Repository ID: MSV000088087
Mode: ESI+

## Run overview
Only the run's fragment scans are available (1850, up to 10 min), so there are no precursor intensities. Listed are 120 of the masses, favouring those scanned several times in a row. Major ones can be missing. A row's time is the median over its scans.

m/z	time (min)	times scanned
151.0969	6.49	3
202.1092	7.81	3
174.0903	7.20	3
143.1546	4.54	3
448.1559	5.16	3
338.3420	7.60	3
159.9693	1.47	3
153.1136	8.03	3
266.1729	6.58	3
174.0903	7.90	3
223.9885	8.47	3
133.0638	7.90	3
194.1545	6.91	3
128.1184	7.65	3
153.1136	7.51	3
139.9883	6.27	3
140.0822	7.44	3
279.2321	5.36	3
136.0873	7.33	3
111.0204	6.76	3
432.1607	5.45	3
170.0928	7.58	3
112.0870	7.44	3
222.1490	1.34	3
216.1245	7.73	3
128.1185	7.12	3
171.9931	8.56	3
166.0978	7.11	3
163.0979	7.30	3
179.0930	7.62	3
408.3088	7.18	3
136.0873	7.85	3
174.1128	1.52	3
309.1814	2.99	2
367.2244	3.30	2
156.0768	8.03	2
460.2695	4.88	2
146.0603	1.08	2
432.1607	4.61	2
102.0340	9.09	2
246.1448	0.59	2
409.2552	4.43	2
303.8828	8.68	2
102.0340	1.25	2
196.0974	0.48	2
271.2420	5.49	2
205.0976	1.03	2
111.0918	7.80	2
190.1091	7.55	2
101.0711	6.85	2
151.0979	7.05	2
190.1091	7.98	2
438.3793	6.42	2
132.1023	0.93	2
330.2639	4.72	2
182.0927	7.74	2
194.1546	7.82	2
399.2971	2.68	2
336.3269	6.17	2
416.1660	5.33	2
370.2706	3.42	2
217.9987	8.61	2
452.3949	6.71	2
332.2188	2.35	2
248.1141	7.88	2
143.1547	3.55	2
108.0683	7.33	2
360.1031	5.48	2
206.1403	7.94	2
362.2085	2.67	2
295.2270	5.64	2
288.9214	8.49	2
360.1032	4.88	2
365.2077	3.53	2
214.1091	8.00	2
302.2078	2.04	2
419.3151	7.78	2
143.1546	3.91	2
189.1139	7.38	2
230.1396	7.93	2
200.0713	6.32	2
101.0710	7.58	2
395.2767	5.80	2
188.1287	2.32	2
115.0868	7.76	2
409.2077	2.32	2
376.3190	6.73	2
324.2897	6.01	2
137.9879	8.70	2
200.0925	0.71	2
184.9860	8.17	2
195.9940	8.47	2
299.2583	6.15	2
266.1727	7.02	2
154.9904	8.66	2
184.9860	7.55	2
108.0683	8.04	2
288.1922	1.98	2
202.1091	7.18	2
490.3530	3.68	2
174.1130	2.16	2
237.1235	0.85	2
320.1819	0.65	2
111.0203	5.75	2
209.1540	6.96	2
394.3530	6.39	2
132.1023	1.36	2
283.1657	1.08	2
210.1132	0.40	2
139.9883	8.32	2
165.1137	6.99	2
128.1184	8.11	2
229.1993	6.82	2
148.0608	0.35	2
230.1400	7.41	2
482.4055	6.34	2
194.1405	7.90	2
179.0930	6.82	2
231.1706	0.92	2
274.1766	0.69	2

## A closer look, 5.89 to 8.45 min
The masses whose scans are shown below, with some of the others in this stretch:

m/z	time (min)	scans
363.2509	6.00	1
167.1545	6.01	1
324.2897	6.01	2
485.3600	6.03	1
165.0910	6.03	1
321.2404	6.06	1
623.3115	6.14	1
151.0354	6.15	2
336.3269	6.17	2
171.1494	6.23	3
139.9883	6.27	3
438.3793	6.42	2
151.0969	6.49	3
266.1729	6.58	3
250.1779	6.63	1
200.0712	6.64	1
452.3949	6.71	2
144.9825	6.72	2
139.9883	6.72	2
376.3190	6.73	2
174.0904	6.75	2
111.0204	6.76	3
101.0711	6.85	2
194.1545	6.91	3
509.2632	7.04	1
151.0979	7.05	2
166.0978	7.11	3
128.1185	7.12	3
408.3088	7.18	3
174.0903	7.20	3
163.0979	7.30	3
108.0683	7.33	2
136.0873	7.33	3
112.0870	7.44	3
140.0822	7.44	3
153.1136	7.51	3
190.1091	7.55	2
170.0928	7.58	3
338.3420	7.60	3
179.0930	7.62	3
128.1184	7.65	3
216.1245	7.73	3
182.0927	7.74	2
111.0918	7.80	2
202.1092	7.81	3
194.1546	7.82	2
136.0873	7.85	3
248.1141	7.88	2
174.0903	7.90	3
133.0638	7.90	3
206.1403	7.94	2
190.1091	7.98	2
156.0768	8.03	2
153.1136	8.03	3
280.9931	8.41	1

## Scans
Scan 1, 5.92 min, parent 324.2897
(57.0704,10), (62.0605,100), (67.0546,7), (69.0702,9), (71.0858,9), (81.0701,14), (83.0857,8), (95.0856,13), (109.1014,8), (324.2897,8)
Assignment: Tentatively the lipid NAE 18:2 (C20H37NO2, [M+H]+). Estimated probability 0.68.
Annotated peaks: 324.2897 C20H38NO2+ (precursor); 109.1014 C8H13+; 95.0856 C7H11+; 83.0857 C6H11+; 81.0701 C6H9+; 71.0858 C5H11+; 69.0702 C5H9+; 67.0546 C5H7+; 62.0605 C2H8NO+; 57.0704 C4H9+

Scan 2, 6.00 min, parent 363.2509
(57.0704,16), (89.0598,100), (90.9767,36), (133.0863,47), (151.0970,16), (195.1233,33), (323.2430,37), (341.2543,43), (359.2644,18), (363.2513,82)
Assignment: Tentative composition C20H36NaO4+. Estimated probability 0.86.
Annotated peaks: 363.2513 C20H36NaO4+ (precursor); 151.0970 C6H15O4+; 57.0704 C4H9+

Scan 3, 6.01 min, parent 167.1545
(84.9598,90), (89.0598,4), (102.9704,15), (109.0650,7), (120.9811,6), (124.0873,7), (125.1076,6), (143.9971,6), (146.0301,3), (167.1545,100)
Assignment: Tentative composition C10H19N2+. The call may need more than this one scan. Some main peaks are unassigned, so the spectrum may be mixed.

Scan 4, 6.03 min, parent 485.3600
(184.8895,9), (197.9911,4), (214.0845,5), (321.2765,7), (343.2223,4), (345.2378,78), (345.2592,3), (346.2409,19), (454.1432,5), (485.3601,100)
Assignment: Ion formula C29H50NaO4+; adduct and structure open. Another ion of the same compound would help confirm this.

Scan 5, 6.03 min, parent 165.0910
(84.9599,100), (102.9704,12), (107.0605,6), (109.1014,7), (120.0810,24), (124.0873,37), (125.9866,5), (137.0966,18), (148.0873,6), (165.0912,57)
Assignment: Mass differences fit CO to 137.0966. By mass alone: 148.0873 C8H10N3+, 137.0966 C9H13O+, 124.0873 C6H10N3+, 120.0810 C8H10N+, 109.1014 C8H13+, 107.0605 C6H7N2+. Commonly read as 120.0810 (phenylalanine immonium), though other structures fit.

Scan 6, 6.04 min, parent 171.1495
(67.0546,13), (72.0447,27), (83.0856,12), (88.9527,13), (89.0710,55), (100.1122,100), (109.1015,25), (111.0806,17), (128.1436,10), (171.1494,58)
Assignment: C9H19N2O+; most likely C9H18N2O as [M+H]+. No structure assigned. Estimated probability 0.89.
Annotated peaks: 171.1494 C9H19N2O+ (precursor); 128.1436 C8H18N+ (loss of HNCO); 111.0806 C7H11O+ (loss of C2H8N2); 109.1015 C8H13+ (loss of CH6N2O); 100.1122 C6H14N+ (loss of C3H5NO); 89.0710 C3H9N2O+ (loss of C6H10); 83.0856 C6H11+ (loss of C3H8N2O); 72.0447 C3H6NO+ (loss of C6H13N); 67.0546 C5H7+
Structure candidates for C9H18N2O [M+H]+, most likely first: 3-amino-N-cyclohexylpropanamide, NCCC(=O)NC1CCCCC1: 4%; 1-Cyclohexyl-3-ethylurea, CCNC(=O)NC1CCCCC1: 4%; 2-amino-N-cyclohexylpropanamide, CC(N)C(=O)NC1CCCCC1: 3%; other: 89%

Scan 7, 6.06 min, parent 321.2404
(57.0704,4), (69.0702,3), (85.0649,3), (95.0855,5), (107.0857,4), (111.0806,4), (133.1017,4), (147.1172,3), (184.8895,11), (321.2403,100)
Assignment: C18H34NaO3+; most likely C18H34O3 as [M+Na]+. No structure assigned. Estimated probability 0.78. Class: Fatty Acyls. Another ion of the same compound would help confirm this.
Annotated peaks: 321.2403 C18H34NaO3+ (precursor); 147.1172 C11H15+; 133.1017 C10H13+; 111.0806 C7H11O+; 107.0857 C8H11+; 95.0855 C7H11+; 85.0649 C5H9O+; 69.0702 C5H9+; 57.0704 C4H9+

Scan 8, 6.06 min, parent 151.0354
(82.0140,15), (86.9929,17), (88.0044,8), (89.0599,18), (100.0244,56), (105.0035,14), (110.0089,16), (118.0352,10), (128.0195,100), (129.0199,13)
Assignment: Reads as magnesium adduct ion (MgC5H7N2O2+). Estimated probability 0.79.

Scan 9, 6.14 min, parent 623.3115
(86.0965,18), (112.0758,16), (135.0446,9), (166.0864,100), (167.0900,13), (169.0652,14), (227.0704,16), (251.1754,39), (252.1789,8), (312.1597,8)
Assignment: Likely O=C(C1C(C=CC=Cc2ccc3c(c2)OCO3)C(C=CC=Cc2ccc3c(c2)OCO3)C1C(=O)N1CCCCC1)N1CCCCC1 (C38H42N2O6, [M+H]+). Estimated probability 0.73. Class: Benzodioxoles.
Annotated peaks: 312.1597 C19H22NO3+; 251.1754 C14H23N2O2+; 227.0704 C14H11O3+; 169.0652 C12H9O+; 166.0864 C9H12NO2+; 135.0446 C8H7O2+; 112.0758 C6H10NO+ (piece *C(=O)N1CCCCC1); 86.0965 C5H12N+ (piece *N1CCCCC1)
Structure candidates for C38H42N2O6 [M+H]+, most likely first: O=C(C1C(C=CC=Cc2ccc3c(c2)OCO3)C(C=CC=Cc2ccc3c(c2)OCO3)C1C(=O)N1CCCCC1)N1CCCCC1: 73%; other: 27%

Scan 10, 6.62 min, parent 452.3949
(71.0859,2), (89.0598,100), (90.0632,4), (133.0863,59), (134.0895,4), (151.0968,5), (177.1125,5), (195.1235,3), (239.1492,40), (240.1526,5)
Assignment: [M+NH4]+ of C24H50O6; probably CCCCCCCCCCCCCCOCCOCCOCCOCCOCCO or a near isomer. Estimated probability 0.75. Class: Organooxygen compounds.
Annotated peaks: 239.1492 C10H23O6+; 151.0968 C6H15O4+

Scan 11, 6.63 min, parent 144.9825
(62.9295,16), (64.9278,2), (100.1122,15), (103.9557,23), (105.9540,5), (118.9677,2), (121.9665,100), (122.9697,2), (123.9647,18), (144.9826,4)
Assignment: Likely inorganic or metal-containing ion. Estimated probability 0.80.

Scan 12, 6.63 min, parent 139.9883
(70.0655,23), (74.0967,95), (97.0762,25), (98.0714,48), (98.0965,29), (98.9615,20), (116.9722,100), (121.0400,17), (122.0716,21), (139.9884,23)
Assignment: Likely inorganic or metal-containing ion. This scan alone may not settle the call. Estimated probability 0.78.

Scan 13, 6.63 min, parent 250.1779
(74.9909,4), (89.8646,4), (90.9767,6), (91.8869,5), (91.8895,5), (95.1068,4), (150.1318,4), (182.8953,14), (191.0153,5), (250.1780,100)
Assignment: Ion formula C13H25NNaO2+; adduct and structure open. Another ion of the same compound would help confirm this.

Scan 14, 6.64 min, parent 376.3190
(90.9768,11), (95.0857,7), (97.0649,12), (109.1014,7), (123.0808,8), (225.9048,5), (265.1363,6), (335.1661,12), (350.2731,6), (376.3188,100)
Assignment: Tentative composition C22H43NNaO2+. Another ion of the same compound would help confirm this.

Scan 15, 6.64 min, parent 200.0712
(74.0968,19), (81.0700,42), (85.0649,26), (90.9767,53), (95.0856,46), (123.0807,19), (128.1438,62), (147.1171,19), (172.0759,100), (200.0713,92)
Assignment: Tentative composition C12H10NO2+. The call may need more than this one scan.

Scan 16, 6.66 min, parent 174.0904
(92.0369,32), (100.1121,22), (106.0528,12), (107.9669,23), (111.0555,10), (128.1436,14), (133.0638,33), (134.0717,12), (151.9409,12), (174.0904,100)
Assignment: By mass alone: 134.0717 C7H8N3+, 100.1121 C6H14N+.

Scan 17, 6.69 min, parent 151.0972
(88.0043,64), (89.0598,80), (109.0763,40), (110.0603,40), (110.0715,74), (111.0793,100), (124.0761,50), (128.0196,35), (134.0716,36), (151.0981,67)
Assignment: Mass differences fit NH3 to 134.0716. By mass alone: 134.0716 C7H8N3+, 110.0715 C5H8N3+, 109.0763 C6H9N2+, 89.0598 C4H9O2+. Commonly read as 110.0715 (histidine immonium), 89.0598 (polyethylene glycol unit), though other structures fit.

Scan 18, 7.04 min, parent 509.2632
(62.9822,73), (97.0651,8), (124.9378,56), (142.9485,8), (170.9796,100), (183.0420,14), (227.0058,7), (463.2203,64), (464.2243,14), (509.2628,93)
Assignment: By mass alone: 97.0651 C6H9O+.

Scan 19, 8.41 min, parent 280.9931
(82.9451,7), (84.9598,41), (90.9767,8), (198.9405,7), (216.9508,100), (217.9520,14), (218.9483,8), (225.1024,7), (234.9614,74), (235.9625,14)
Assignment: Likely inorganic or metal-containing ion. Estimated probability 0.80.

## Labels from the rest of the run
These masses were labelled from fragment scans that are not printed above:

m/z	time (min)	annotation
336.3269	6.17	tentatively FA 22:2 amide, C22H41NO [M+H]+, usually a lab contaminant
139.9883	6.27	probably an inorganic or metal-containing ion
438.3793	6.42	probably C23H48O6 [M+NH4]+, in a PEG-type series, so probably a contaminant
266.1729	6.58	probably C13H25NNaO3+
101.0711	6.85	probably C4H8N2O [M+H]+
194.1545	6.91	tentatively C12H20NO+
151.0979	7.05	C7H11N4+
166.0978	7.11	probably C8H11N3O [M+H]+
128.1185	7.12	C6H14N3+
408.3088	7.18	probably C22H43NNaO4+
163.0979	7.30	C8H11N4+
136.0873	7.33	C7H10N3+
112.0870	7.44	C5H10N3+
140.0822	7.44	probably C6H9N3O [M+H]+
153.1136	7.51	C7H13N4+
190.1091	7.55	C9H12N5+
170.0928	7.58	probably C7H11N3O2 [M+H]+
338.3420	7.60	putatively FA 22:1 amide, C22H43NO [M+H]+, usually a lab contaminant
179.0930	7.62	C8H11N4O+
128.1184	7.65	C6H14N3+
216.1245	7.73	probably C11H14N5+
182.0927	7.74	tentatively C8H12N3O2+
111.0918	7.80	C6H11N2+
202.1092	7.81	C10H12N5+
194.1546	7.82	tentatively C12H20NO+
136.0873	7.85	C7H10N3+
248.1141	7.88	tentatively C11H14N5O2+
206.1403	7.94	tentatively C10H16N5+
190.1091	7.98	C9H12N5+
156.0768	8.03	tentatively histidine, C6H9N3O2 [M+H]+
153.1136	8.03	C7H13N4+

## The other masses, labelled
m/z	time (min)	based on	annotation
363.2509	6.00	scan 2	tentatively C20H36NaO4+
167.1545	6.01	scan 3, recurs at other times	tentatively C10H19N2+ (the spectrum may be mixed) (perhaps background, or a peak's tail)
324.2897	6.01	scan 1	tentatively NAE 18:2, C20H37NO2 [M+H]+
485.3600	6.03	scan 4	probably C29H50NaO4+
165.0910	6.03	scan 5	unassigned
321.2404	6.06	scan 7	probably C18H34O3 [M+Na]+
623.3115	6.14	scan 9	likely O=C(C1C(C=CC=Cc2ccc3c(c2)OCO3)C(C=CC=Cc2ccc3c(c2)OCO3)C1C(=O)N1CCCCC1)N1CCCCC1, C38H42N2O6 [M+H]+
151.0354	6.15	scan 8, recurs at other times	probably a magnesium adduct ion (perhaps background, or a peak's tail)
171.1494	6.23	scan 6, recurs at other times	probably C9H18N2O [M+H]+ (perhaps background, or a peak's tail)
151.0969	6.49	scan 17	unassigned
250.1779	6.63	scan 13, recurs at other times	probably C13H25NNaO2+ (perhaps background, or a peak's tail)
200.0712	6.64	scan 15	tentatively C12H10NO2+
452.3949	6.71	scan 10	likely CCCCCCCCCCCCCCOCCOCCOCCOCCOCCO or an isomer, C24H50O6 [M+NH4]+, usually a lab contaminant
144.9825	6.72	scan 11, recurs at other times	probably an inorganic or metal-containing ion (perhaps background, or a peak's tail)
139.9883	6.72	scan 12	probably an inorganic or metal-containing ion
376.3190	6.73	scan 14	tentatively C22H43NNaO2+
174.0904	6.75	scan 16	unassigned
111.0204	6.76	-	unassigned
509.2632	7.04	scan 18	unassigned
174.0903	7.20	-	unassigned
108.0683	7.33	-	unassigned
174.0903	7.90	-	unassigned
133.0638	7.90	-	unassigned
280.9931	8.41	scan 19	probably an inorganic or metal-containing ion